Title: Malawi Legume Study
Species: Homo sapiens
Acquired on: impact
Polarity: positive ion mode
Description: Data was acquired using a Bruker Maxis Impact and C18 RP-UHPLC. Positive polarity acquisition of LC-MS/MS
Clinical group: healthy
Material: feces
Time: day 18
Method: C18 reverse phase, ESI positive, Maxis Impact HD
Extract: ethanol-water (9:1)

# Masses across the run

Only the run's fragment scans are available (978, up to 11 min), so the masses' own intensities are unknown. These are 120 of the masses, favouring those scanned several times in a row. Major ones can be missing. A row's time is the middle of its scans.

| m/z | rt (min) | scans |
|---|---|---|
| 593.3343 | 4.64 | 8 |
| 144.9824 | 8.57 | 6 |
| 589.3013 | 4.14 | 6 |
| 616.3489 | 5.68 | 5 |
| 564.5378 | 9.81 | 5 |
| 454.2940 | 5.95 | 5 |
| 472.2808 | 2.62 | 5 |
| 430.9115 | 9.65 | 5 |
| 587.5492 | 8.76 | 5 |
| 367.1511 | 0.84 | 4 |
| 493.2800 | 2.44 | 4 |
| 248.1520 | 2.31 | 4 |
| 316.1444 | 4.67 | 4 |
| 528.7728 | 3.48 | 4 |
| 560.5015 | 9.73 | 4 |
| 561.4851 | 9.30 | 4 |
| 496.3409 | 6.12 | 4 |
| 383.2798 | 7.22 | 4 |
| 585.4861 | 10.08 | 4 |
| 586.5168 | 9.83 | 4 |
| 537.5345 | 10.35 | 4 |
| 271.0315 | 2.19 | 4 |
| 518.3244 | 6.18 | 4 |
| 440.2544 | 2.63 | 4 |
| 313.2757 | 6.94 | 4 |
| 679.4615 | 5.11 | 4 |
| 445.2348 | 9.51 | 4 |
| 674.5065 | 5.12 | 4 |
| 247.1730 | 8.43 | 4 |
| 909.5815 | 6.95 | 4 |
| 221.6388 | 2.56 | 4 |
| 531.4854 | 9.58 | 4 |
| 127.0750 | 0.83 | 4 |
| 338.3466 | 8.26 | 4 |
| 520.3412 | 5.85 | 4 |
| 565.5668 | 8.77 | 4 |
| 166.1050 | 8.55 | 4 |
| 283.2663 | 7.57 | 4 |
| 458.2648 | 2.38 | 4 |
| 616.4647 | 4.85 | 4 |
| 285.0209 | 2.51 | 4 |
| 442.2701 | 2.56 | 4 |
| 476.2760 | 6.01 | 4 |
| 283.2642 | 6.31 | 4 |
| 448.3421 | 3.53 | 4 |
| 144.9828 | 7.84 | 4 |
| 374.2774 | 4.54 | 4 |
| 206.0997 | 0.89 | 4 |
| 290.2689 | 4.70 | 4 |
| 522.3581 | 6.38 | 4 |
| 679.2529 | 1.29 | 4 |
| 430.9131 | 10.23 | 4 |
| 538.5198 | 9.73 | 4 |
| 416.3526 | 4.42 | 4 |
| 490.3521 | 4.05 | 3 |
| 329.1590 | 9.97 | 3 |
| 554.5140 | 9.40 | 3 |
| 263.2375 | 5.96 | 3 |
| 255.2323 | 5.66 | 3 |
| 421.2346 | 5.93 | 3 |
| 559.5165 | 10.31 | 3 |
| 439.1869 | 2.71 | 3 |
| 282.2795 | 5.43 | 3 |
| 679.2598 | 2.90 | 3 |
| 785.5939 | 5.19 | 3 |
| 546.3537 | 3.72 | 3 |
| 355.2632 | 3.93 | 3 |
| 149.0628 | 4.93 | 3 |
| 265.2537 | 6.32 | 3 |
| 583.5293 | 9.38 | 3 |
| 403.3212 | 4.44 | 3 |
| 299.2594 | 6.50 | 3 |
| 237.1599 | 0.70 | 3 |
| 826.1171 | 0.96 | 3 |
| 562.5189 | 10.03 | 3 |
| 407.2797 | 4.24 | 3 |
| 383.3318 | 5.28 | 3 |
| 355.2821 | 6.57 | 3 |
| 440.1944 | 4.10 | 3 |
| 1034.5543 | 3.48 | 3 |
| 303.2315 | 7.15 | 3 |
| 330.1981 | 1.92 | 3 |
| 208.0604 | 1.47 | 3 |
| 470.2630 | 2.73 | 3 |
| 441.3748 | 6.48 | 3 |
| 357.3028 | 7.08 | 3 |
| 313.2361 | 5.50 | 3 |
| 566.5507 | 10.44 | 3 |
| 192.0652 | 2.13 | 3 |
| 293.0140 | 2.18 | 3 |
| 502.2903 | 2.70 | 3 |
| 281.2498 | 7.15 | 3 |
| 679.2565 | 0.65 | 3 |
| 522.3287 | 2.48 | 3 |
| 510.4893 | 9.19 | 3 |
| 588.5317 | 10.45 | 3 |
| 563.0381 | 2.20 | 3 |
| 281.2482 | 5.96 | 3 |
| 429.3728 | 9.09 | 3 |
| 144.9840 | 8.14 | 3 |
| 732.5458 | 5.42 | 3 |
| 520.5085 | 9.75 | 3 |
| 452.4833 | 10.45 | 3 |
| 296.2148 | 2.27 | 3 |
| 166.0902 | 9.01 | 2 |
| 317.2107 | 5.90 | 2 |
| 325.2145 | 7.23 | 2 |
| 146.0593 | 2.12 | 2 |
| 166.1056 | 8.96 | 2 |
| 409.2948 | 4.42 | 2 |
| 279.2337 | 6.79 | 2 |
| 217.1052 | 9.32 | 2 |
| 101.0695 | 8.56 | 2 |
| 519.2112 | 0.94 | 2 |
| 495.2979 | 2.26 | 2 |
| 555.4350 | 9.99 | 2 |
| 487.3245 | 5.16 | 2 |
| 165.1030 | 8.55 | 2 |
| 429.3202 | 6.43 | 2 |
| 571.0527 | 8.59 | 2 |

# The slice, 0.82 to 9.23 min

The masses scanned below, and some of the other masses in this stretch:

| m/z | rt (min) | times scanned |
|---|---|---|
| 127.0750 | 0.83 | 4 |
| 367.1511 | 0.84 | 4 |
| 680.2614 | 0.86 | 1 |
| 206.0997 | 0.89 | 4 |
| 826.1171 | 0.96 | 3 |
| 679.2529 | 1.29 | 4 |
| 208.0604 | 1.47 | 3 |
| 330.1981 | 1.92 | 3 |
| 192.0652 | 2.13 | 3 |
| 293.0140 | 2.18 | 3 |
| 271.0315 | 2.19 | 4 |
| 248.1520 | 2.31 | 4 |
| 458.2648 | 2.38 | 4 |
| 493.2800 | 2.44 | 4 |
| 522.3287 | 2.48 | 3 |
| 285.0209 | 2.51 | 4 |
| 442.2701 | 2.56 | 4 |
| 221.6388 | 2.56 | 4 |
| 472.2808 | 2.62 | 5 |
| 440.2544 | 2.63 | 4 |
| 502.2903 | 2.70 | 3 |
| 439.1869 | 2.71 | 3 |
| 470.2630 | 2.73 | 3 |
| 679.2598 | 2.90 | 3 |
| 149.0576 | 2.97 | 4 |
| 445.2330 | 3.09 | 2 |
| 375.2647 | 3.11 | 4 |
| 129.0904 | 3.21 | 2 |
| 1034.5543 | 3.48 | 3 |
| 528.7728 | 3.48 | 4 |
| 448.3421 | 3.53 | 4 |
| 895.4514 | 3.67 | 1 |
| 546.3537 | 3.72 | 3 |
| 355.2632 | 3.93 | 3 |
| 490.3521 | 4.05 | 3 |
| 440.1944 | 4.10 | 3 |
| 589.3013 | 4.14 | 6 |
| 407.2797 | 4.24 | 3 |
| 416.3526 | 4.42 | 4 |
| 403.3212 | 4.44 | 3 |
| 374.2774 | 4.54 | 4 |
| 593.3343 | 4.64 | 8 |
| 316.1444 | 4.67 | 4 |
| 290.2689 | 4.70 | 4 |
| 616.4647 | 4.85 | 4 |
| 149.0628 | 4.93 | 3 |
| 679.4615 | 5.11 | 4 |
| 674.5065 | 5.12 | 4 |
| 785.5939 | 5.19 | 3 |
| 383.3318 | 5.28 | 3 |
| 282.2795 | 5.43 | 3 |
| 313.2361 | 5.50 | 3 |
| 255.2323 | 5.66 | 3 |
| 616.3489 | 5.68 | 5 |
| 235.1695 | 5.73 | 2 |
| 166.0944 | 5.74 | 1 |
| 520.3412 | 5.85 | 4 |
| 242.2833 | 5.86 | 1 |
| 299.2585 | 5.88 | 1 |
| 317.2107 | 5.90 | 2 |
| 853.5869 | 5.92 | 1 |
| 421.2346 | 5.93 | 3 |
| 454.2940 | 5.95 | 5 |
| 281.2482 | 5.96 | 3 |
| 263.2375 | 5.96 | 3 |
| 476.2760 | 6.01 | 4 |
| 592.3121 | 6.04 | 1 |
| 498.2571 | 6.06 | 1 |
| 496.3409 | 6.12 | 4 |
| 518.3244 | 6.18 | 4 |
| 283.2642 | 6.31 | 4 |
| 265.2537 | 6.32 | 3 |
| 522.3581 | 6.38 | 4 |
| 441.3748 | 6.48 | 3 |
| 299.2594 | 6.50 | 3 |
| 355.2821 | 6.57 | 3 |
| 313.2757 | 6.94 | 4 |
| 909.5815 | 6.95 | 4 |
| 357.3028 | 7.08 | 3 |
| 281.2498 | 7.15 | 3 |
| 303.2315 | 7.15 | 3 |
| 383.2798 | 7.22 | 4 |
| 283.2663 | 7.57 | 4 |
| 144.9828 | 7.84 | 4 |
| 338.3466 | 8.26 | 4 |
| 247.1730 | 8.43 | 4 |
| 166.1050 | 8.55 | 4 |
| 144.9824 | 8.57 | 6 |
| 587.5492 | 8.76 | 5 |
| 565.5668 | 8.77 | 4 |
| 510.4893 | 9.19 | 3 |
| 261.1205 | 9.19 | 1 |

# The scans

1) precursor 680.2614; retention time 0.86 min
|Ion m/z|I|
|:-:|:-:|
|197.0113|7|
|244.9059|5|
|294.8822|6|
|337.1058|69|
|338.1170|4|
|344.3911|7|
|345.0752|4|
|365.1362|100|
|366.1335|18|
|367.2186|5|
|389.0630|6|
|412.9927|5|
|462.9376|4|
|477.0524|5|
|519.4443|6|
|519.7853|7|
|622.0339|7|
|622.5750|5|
Formula candidates: C38H38N3O9+, score 0.12. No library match.

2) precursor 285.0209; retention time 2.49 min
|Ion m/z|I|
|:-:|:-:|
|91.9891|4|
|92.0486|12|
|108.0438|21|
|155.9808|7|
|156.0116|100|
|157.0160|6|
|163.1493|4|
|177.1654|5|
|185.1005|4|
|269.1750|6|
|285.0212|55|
Tentatively Sulfachloropyridazine, Nc1ccc(S(=O)(=O)Nc2ccc(Cl)nn2)cc1 (C10H9ClN4O2S, [M+H]+). Class: Benzene and substituted derivatives. This scan alone may not settle the call.
Annotated peaks:
m/z 91.9891 C2H3ClNO+
m/z 108.0438 C6H6NO+
m/z 156.0116 C6H6NO2S+
m/z 285.0212 C10H10ClN4O2S+ (precursor)
Possible structures for C10H9ClN4O2S [M+H]+ (probability):
52% Sulfachloropyridazine, Nc1ccc(S(=O)(=O)Nc2ccc(Cl)nn2)cc1
34% Sulfaclozine, Nc1ccc(S(=O)(=O)Nc2cncc(Cl)n2)cc1
3% sulfachlorpyrazine, Nc1ccc(S(=O)(=O)Nc2cnc(Cl)cn2)cc1
11% something else

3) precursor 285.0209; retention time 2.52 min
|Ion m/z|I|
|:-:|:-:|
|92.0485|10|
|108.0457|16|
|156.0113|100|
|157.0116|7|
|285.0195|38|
Tentatively Sulfachloropyridazine, Nc1ccc(S(=O)(=O)Nc2ccc(Cl)nn2)cc1 (C10H9ClN4O2S, [M+H]+). Class: Benzene and substituted derivatives. This scan alone may not settle the call.
Annotated peaks:
m/z 156.0113 C6H6NO2S+
m/z 285.0195 C10H10ClN4O2S+ (precursor)
Possible structures for C10H9ClN4O2S [M+H]+ (probability):
54% Sulfachloropyridazine, Nc1ccc(S(=O)(=O)Nc2ccc(Cl)nn2)cc1
33% Sulfaclozine, Nc1ccc(S(=O)(=O)Nc2cncc(Cl)n2)cc1
3% sulfachlorpyrazine, Nc1ccc(S(=O)(=O)Nc2cnc(Cl)cn2)cc1
10% something else

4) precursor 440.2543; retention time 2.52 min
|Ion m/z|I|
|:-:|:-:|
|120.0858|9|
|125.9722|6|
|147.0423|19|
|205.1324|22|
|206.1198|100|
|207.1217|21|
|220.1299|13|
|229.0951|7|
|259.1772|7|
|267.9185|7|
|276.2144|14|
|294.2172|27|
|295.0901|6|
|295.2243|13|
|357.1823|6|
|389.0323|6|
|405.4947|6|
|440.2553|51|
Ion C25H34N3O4+, likely [M+H]+ of C25H33N3O4; structure open.

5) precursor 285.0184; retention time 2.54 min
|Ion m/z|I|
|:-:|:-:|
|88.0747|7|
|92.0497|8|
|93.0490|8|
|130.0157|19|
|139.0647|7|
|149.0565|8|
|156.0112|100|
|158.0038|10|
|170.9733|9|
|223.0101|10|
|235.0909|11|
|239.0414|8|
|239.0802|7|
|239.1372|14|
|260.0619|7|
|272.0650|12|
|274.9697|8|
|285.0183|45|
Low-mass fragments fit 92.0497 C6H6N+. Formula candidates: C10H9N2O6S+, score 0.18. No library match.

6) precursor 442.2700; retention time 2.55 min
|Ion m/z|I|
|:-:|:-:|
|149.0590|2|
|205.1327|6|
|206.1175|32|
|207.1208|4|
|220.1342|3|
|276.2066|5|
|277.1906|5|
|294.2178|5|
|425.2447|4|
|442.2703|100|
Ion C25H36N3O4+, likely [M+H]+ of C25H35N3O4; structure open. Class: Phenols.
Annotated peaks:
m/z 206.1175 C12H16NO2+
m/z 220.1342 C13H18NO2+
m/z 276.2066 C16H26N3O+
m/z 277.1906 C16H25N2O2+
m/z 294.2178 C16H28N3O2+
m/z 425.2447 C25H33N2O4+ loss of NH3
m/z 442.2703 C25H36N3O4+ (precursor)
Possible structures for C25H35N3O4 [M+H]+ (probability):
11% NCCCCN(CCCNC(=O)CCc1ccc(O)cc1)C(=O)CCc1ccc(O)cc1 (in silico)
5% O=C(CCc1ccc(O)cc1)NCCCCNCCCNC(=O)CCc1ccc(O)cc1 (in silico)
84% something else

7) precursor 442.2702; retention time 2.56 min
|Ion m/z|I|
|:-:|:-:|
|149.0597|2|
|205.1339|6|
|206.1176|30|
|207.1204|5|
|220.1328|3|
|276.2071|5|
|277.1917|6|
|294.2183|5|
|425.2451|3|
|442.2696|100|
Ion C25H36N3O4+, likely [M+H]+ of C25H35N3O4; structure open. Class: Phenols.
Annotated peaks:
m/z 149.0597 C9H9O2+
m/z 205.1339 C12H17N2O+
m/z 206.1176 C12H16NO2+
m/z 220.1328 C13H18NO2+
m/z 276.2071 C16H26N3O+
m/z 277.1917 C16H25N2O2+
m/z 294.2183 C16H28N3O2+
m/z 425.2451 C25H33N2O4+ loss of NH3
m/z 442.2696 C25H36N3O4+ (precursor)
Possible structures for C25H35N3O4 [M+H]+ (probability):
11% NCCCCN(CCCNC(=O)CCc1ccc(O)cc1)C(=O)CCc1ccc(O)cc1 (in silico)
5% O=C(CCc1ccc(O)cc1)NCCCCNCCCNC(=O)CCc1ccc(O)cc1 (in silico)
84% something else

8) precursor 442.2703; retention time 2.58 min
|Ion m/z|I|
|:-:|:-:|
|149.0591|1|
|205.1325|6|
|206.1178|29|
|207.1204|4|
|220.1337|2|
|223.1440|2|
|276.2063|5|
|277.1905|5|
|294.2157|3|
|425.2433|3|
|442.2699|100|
Ion C25H36N3O4+, likely [M+H]+ of C25H35N3O4; structure open. Class: Phenols.
Annotated peaks:
m/z 206.1178 C12H16NO2+
m/z 220.1337 C13H18NO2+
m/z 223.1440 C12H19N2O2+
m/z 276.2063 C16H26N3O+
m/z 277.1905 C16H25N2O2+
m/z 425.2433 C25H33N2O4+ loss of NH3
m/z 442.2699 C25H36N3O4+ (precursor)
Possible structures for C25H35N3O4 [M+H]+ (probability):
11% NCCCCN(CCCNC(=O)CCc1ccc(O)cc1)C(=O)CCc1ccc(O)cc1 (in silico)
5% O=C(CCc1ccc(O)cc1)NCCCCNCCCNC(=O)CCc1ccc(O)cc1 (in silico)
84% something else

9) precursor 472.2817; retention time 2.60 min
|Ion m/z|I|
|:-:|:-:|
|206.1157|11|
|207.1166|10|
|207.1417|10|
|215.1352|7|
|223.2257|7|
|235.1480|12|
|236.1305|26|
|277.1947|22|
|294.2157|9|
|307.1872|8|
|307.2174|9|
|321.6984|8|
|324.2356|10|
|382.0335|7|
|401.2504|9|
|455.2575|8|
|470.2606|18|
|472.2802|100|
Tentative composition C26H38N3O5+. This scan alone may not settle the call.

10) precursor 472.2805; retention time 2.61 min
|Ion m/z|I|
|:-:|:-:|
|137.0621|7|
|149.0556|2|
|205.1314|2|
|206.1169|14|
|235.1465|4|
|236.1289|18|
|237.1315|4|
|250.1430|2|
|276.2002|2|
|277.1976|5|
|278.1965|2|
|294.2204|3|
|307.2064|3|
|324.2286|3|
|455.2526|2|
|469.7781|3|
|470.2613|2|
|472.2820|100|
The ion is C26H38N3O5+. This scan alone may not settle the call.

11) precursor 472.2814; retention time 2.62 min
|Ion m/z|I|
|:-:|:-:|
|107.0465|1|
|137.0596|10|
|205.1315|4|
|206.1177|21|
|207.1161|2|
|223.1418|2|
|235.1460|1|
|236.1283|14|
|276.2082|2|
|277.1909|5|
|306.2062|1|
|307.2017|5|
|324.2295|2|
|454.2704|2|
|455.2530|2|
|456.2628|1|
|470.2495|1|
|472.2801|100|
Tentative composition C26H38N3O5+.
Annotated peaks:
m/z 137.0596 C8H9O2+
m/z 206.1177 C12H16NO2+
m/z 236.1283 C13H18NO3+
m/z 276.2082 C16H26N3O+
m/z 277.1909 C16H25N2O2+
m/z 306.2062 C18H28NO3+
m/z 307.2017 C17H27N2O3+
m/z 324.2295 C17H30N3O3+
m/z 454.2704 C26H36N3O4+ loss of H2O
m/z 455.2530 C26H35N2O5+ loss of NH3
m/z 472.2801 C26H38N3O5+ (precursor)
Possible structures for C26H37N3O5 [M+H]+ (probability):
7% COc1cc(CCC(=O)NCCCN(CCCCN)C(=O)CCc2ccc(O)cc2)ccc1O (in silico)
3% COc1cc(CCC(=O)NCCCCNCCCNC(=O)CCc2ccc(O)cc2)ccc1O (in silico)
90% something else

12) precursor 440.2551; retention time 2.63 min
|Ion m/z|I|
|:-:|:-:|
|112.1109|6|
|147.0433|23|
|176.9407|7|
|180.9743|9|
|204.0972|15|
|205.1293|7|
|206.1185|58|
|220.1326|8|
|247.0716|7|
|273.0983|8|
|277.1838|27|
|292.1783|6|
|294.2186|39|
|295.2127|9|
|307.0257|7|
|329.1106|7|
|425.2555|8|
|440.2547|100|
Tentative composition C25H34N3O4+.
Annotated peaks:
m/z 206.1185 C12H16NO2+
m/z 220.1326 C13H18NO2+
m/z 247.0716 C12H11N2O4+
m/z 277.1838 C20H23N+•
m/z 292.1783 C16H24N2O3+•
m/z 294.2186 C16H28N3O2+
m/z 440.2547 C25H34N3O4+ (precursor)
Possible structures for C25H33N3O4 [M+H]+ (probability):
13% O=C(C=Cc1ccc(O)cc1)NCCCCNCCCNC(=O)CCc1ccc(O)cc1 (in silico)
87% something else

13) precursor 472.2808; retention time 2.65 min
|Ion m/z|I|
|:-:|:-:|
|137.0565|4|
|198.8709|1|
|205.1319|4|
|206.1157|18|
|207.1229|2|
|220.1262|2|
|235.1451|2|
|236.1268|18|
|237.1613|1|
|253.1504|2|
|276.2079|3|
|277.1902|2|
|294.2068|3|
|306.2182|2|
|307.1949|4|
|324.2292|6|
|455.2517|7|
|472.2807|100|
Tentative composition C26H38N3O5+. This scan alone may not settle the call.
Annotated peaks:
m/z 137.0565 C3H9N2O4+
m/z 207.1229 C9H19O5+
m/z 235.1451 C13H19N2O2+
m/z 237.1613 C13H21N2O2+
m/z 276.2079 C16H26N3O+
m/z 294.2068 C17H28NO3+
m/z 306.2182 C17H28N3O2+
m/z 307.1949 C21H25NO+•
m/z 324.2292 C17H30N3O3+
m/z 472.2807 C26H38N3O5+ (precursor)

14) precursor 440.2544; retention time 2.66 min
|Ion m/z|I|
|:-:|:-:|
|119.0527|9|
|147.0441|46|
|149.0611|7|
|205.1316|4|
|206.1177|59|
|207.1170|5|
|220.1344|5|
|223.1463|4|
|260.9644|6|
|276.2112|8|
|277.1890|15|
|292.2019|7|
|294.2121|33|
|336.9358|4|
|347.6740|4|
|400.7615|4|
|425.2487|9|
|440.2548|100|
Ion C25H34N3O4+, likely [M+H]+ of C25H33N3O4; structure open. This scan alone may not settle the call.
Annotated peaks:
m/z 147.0441 C9H7O2+
m/z 206.1177 C12H16NO2+
m/z 207.1170 C16H15+
m/z 220.1344 C13H18NO2+
m/z 292.2019 C16H26N3O2+
m/z 440.2548 C25H34N3O4+ (precursor)
Possible structures for C25H33N3O4 [M+H]+ (probability):
11% O=C(C=Cc1ccc(O)cc1)NCCCCNCCCNC(=O)CCc1ccc(O)cc1 (in silico)
6% NCCCCN(CCCNC(=O)CCc1ccc(O)cc1)C(=O)C=Cc1ccc(O)cc1 (in silico)
3% NCCCNCCCCN(C(=O)C=Cc1ccc(O)cc1)C(=O)CCc1ccc(O)cc1 (in silico)
80% something else

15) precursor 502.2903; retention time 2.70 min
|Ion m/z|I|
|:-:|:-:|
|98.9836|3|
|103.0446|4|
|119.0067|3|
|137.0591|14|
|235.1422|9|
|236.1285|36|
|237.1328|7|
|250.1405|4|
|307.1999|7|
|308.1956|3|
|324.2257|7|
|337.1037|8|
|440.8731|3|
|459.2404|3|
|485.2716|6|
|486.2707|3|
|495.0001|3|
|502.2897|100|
Tentative composition C27H40N3O6+. This scan alone may not settle the call.
Annotated peaks:
m/z 137.0591 C8H9O2+
m/z 236.1285 C13H18NO3+
m/z 250.1405 C9H20N3O5+
m/z 502.2897 C27H40N3O6+ (precursor)

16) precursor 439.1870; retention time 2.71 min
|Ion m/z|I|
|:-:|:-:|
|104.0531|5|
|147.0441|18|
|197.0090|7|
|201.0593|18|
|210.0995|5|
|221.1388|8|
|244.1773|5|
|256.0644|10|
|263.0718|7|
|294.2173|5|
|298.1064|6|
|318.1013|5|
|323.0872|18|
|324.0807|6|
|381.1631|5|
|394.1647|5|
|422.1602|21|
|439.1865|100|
Tentative composition C24H27N2O6+.

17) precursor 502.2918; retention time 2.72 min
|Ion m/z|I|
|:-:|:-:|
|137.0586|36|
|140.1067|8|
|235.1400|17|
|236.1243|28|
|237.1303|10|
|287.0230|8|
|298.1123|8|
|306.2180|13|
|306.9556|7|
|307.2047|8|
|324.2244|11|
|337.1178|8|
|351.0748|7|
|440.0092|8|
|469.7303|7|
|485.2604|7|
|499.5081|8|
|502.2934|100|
Tentative composition C27H40N3O6+.

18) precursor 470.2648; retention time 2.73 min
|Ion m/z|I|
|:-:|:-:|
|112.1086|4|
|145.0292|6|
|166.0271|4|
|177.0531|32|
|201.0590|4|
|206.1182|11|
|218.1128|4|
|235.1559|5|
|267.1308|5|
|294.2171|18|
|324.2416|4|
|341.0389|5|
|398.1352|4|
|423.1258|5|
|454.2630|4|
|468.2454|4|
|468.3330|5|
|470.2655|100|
Tentative composition C26H36N3O5+.

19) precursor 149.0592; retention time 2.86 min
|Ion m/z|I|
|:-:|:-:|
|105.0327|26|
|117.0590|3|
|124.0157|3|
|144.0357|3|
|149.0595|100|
Tentative composition C9H9O2+. This scan alone may not settle the call.
Annotated peaks:
m/z 105.0327 C7H5O+ loss of C2H4O
m/z 149.0595 C9H9O2+ (precursor)
Possible structures (probability):
19% Cinnamic acid, O=C(O)C=Cc1ccccc1 as [M+H]+
7% Vinyl benzoate, C=COC(=O)c1ccccc1 as [M+H]+
4% 2-Hydroxyethyl benzoate, O=C(OCCO)c1ccccc1 as [M+H-H2O]+
3% 2-phenyl-1,3-dioxolan-2-ol, OC1(c2ccccc2)OCCO1 as [M+H-H2O]+
67% something else

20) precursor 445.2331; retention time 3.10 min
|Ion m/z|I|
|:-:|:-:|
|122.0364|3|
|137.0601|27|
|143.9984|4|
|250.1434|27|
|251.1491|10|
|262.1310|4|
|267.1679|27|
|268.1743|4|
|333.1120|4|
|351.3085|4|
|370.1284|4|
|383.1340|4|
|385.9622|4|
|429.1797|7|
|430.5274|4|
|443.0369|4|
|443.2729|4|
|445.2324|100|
Tentative composition C24H33N2O6+.
Annotated peaks:
m/z 122.0364 C7H6O2+•
m/z 137.0601 C8H9O2+
m/z 250.1434 C14H20NO3+
m/z 262.1310 C14H18N2O3+•
m/z 445.2324 C24H33N2O6+ (precursor)
Possible structures for C24H32N2O6 [M+H]+ (probability):
40% JBIR-94, COc1cc(CCC(=O)NCCCCNC(=O)CCc2ccc(O)c(OC)c2)ccc1O
60% something else

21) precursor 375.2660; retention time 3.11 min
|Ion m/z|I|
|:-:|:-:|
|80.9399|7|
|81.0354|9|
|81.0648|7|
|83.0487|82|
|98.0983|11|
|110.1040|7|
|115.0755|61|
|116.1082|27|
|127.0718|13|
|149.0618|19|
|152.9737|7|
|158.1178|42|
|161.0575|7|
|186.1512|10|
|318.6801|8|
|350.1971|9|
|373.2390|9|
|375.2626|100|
Low-mass fragments fit 158.1178 C8H16NO2+, 115.0755 C6H11O2+. Formula candidates: C22H35N2O3+, score 0.09. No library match.

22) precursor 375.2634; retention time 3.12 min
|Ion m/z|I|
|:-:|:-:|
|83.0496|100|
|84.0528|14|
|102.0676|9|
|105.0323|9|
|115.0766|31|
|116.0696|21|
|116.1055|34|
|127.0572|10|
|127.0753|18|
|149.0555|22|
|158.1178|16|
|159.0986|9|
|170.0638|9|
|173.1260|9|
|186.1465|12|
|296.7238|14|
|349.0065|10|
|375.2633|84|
Low-mass fragments fit 158.1178 C8H16NO2+, 83.0496 C5H7O+. Formula: undetermined. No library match.

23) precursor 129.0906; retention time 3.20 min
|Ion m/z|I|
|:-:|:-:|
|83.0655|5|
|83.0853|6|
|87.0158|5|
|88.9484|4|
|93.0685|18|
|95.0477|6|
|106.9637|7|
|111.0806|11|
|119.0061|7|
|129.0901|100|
The ion is C7H13O2+. This scan alone may not settle the call.

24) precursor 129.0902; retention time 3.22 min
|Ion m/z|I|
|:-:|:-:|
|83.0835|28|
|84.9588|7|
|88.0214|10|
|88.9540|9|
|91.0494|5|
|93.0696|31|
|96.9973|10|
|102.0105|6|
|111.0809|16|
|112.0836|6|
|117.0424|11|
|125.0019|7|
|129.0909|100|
Losses from the precursor: 2 H2O to 93.0696. Low-mass fragments fit 111.0809 C7H11O+. Formula: undetermined. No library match.

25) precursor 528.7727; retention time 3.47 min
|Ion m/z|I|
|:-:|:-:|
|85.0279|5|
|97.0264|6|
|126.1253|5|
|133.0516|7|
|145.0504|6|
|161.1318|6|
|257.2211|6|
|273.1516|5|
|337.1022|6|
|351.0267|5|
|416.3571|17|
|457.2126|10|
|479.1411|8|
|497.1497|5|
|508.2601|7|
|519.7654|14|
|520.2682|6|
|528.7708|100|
Low-mass fragments fit 85.0279 C4H5O2+. Formula: undetermined. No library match.

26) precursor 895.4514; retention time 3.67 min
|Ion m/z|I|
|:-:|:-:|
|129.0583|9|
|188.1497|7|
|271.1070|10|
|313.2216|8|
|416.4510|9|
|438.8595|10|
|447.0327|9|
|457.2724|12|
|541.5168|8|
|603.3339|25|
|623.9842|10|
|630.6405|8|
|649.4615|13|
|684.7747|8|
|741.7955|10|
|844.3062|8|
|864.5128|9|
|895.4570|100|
Tentative composition C40H72NaO20+. This ion alone may not settle the call.

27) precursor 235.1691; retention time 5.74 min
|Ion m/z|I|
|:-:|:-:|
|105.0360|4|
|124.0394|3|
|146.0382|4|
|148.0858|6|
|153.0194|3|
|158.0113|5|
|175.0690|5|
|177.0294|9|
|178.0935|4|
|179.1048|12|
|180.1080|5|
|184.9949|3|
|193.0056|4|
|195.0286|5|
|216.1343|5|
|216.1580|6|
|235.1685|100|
Tentative composition C15H23O2+. This scan alone may not settle the call.

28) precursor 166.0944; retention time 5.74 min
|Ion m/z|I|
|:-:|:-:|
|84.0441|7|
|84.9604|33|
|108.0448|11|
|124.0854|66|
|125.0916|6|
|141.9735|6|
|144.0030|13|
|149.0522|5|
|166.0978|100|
Low-mass fragments fit 84.0441 C4H6NO+. Formula: undetermined. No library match.

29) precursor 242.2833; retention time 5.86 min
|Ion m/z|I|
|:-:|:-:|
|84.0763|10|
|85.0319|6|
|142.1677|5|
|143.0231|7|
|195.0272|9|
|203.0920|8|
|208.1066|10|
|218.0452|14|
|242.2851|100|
Tentative composition C16H36N+. This scan alone may not settle the call.

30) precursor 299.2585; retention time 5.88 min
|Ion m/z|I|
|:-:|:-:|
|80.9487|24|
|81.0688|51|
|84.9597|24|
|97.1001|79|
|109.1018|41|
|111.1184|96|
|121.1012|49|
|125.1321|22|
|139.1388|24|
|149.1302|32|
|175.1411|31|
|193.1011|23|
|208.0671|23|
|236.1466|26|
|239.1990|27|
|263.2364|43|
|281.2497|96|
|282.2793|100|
The ion is C18H35O3+. Some main peaks are unassigned, so the spectrum may be mixed.

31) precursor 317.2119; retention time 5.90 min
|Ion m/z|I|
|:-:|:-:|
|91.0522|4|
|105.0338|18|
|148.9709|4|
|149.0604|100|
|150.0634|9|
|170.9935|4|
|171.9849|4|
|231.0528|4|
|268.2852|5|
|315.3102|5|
Tentative composition C20H29O3+. This scan alone may not settle the call.
Annotated peaks:
m/z 105.0338 C7H5O+
m/z 149.0604 C9H9O2+
Possible structures for C20H28O3 [M+H]+ (probability):
6% COC(=O)C1=C(CCC=C(C)CCC=C(C)C)OC2C=CCC12
6% CC(C)c1cc(C=O)c(C2(C)CCCC(C)(C)C2C=O)cc1O
88% something else

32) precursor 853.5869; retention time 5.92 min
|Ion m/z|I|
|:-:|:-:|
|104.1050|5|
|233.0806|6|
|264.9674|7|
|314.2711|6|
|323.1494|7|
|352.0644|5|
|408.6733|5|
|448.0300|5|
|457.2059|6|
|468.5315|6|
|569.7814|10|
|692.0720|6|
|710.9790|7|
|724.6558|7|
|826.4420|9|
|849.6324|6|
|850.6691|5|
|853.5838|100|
The ion is C42H86NaO15+. This ion alone may not settle the call.

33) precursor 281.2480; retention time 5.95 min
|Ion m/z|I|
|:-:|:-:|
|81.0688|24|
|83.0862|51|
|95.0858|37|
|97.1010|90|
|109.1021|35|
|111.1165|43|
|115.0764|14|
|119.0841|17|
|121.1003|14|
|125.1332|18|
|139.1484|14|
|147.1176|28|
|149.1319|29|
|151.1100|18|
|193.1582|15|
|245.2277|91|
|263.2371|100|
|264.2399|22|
Ion C18H33O2+, likely [M+H]+ of C18H32O2; structure open. Class: Fatty Acyls.
Annotated peaks:
m/z 83.0862 C6H11+
m/z 95.0858 C7H11+
m/z 97.1010 C7H13+
m/z 109.1021 C8H13+
m/z 111.1165 C8H15+
m/z 115.0764 C6H11O2+
m/z 125.1332 C9H17+
m/z 139.1484 C10H19+
m/z 147.1176 C11H15+
m/z 149.1319 C11H17+
m/z 193.1582 C13H21O+ loss of C5H12O
m/z 245.2277 C18H29+ loss of 2 H2O
m/z 263.2371 C18H31O+ loss of H2O

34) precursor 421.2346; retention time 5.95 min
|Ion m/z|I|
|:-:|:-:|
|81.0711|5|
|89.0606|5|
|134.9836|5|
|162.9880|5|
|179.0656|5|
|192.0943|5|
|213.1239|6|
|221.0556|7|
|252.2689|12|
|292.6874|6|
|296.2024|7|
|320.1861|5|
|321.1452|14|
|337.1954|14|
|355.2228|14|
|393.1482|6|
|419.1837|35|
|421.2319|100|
The ion is C18H39NaO7P+. This scan alone may not settle the call.

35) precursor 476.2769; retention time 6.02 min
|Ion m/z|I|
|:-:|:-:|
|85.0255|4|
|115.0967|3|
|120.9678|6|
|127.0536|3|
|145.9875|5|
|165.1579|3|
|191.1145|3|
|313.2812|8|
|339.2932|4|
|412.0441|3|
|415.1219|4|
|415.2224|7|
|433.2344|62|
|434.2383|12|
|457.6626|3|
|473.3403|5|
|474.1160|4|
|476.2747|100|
Likely the lipid LPE 16:0 (C21H44NO7P, [M+Na]+).
Annotated peaks:
m/z 85.0255 C2H6NaO2+
m/z 120.9678 C2H2O4P+
m/z 127.0536 C10H7+
m/z 415.2224 C19H37NaO6P+ loss of C2H7NO
m/z 433.2344 C19H39NaO7P+ loss of C2H5N
m/z 476.2747 C21H44NNaO7P+ (precursor)

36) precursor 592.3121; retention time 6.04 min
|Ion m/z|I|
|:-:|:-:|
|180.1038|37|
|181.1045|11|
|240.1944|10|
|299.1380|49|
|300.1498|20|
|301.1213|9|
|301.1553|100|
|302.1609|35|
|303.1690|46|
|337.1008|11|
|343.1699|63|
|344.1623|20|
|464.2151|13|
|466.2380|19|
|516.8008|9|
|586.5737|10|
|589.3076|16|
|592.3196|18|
Formula: undetermined. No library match.

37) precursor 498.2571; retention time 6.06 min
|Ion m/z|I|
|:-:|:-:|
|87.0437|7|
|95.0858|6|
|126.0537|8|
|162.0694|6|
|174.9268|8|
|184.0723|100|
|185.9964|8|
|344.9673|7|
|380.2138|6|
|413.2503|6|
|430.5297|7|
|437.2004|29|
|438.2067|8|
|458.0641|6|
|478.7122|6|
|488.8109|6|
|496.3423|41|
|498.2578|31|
Elutes with scan 35, and the two masses fit one molecule, C21H44NO7P, as [M+Na]+ there and [M+2Na-H]+ here. Going by this scan only: Low-mass fragments fit 95.0858 C7H11+, 87.0437 C4H7O2+. Formula: undetermined. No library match.

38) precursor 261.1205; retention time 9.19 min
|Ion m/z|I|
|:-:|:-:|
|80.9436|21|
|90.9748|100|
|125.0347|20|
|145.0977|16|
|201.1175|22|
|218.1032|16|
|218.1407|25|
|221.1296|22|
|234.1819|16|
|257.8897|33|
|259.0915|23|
Low-mass fragments fit 145.0977 C6H13N2O2+, 125.0347 C5H5N2O2+. Formula: undetermined. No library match.

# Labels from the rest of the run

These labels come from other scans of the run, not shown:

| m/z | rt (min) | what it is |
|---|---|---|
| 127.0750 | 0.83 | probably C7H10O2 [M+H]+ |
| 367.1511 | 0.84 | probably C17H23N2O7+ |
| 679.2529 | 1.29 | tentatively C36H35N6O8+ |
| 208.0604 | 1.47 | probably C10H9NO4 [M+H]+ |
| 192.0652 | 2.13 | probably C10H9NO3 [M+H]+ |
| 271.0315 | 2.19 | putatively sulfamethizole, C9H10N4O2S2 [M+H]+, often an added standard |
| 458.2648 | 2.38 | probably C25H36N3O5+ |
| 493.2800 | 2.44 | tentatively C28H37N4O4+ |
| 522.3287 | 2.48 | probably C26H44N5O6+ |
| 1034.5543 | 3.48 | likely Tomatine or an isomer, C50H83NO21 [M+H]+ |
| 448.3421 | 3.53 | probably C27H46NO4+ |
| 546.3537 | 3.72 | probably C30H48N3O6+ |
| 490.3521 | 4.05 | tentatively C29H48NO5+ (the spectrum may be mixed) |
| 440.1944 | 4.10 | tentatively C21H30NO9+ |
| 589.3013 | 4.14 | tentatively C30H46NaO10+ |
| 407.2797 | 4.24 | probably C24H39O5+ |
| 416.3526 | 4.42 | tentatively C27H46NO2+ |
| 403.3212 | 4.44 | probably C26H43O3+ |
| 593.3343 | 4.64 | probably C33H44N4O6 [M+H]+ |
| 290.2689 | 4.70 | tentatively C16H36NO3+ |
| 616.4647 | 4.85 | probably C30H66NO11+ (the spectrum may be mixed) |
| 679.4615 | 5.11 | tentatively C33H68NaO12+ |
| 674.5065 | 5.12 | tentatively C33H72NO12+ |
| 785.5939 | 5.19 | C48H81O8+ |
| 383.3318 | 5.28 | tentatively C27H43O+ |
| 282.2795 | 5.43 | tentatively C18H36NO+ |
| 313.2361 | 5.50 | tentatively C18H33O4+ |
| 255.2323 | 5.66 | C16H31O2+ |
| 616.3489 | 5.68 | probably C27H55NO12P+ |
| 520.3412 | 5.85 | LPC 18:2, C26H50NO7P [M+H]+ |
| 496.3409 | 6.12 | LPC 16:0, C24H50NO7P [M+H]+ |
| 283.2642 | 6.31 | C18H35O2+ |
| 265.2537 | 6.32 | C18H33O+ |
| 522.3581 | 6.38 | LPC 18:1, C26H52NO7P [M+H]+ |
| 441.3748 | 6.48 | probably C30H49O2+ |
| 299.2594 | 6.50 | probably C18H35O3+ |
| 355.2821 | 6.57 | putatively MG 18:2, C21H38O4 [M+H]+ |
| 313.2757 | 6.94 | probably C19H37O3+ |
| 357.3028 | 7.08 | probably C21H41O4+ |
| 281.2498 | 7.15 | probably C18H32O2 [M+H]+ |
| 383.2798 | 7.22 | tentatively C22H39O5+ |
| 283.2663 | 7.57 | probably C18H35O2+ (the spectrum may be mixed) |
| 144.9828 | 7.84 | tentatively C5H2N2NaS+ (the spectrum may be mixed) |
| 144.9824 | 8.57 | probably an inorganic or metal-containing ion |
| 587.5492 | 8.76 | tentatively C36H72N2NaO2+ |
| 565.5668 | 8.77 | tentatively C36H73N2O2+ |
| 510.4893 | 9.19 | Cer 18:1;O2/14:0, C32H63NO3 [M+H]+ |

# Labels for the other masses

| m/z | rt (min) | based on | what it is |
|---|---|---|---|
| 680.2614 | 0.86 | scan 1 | unknown |
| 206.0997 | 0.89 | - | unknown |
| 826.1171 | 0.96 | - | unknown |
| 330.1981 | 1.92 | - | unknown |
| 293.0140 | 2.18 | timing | probably [M+Na]+ of the molecule that gives 271.0315 (putatively sulfamethizole), often an added standard |
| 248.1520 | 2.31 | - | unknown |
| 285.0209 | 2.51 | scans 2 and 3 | tentatively Sulfachloropyridazine, C10H9ClN4O2S [M+H]+, often an added standard |
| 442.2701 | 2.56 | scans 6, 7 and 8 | probably C25H35N3O4 [M+H]+ |
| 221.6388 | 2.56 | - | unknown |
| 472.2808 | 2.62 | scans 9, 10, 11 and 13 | tentatively C26H38N3O5+ |
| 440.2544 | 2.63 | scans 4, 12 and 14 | probably C25H33N3O4 [M+H]+ |
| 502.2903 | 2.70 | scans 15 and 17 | tentatively C27H40N3O6+ |
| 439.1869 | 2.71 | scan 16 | tentatively C24H27N2O6+ |
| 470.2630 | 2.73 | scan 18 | tentatively C26H36N3O5+ |
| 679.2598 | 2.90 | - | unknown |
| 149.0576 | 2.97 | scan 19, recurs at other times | tentatively C9H9O2+ (perhaps background, or a peak's tail) |
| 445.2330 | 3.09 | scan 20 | tentatively C24H33N2O6+ |
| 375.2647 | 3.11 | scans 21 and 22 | unknown |
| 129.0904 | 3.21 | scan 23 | probably C7H13O2+ |
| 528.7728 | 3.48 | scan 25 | unknown |
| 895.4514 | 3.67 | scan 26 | tentatively C40H72NaO20+ |
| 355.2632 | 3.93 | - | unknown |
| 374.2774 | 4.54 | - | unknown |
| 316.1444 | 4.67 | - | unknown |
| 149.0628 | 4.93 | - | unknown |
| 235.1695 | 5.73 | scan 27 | tentatively C15H23O2+ |
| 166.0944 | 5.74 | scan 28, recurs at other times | unknown (perhaps background, or a peak's tail) |
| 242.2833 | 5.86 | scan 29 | tentatively C16H36N+ |
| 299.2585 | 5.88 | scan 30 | probably C18H35O3+ (the spectrum may be mixed) |
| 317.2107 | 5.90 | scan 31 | tentatively C20H29O3+ |
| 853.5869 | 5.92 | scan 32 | probably C42H86NaO15+ |
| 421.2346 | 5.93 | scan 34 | probably C18H39NaO7P+ |
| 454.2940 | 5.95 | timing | probably [M+H]+ of the molecule that gives 476.2760 (likely LPE 16:0) |
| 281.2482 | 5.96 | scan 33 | probably C18H32O2 [M+H]+ |
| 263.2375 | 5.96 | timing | probably [M+H-H2O]+ of the molecule that gives 281.2482 (C18H32O2) |
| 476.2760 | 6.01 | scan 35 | likely LPE 16:0, C21H44NO7P [M+Na]+ |
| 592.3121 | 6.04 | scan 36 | unknown |
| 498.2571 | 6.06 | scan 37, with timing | probably [M+2Na-H]+ of the molecule that gives 476.2760 (likely LPE 16:0) |
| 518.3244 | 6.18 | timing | probably [M+Na]+ of the molecule that gives 496.3409 (LPC 16:0) |
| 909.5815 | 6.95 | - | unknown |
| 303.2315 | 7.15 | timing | probably [M+Na]+ of the molecule that gives 281.2498 (C18H32O2) |
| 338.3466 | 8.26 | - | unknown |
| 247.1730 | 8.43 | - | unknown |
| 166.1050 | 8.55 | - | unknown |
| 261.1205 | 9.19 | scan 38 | unknown |

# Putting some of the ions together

- At 2.19 min, 2 masses probably come from one molecule, putatively sulfamethizole (C9H10N4O2S2), often an added standard: 271.0315 [M+H]+ and 293.0140 [M+Na]+.
- At 5.96 min, 2 masses probably come from one molecule, C18H32O2: 281.2482 [M+H]+ and 263.2375 [M+H-H2O]+.
- At 6.01 min, 3 masses probably come from one molecule, likely LPE 16:0 (C21H44NO7P): 476.2760 [M+Na]+, 454.2940 [M+H]+ and 498.2571 [M+2Na-H]+.
- At 6.12 min, 2 masses probably come from one molecule, LPC 16:0 (C24H50NO7P): 496.3409 [M+H]+ and 518.3244 [M+Na]+.
- At 7.15 min, 2 masses probably come from one molecule, C18H32O2: 281.2498 [M+H]+ and 303.2315 [M+Na]+.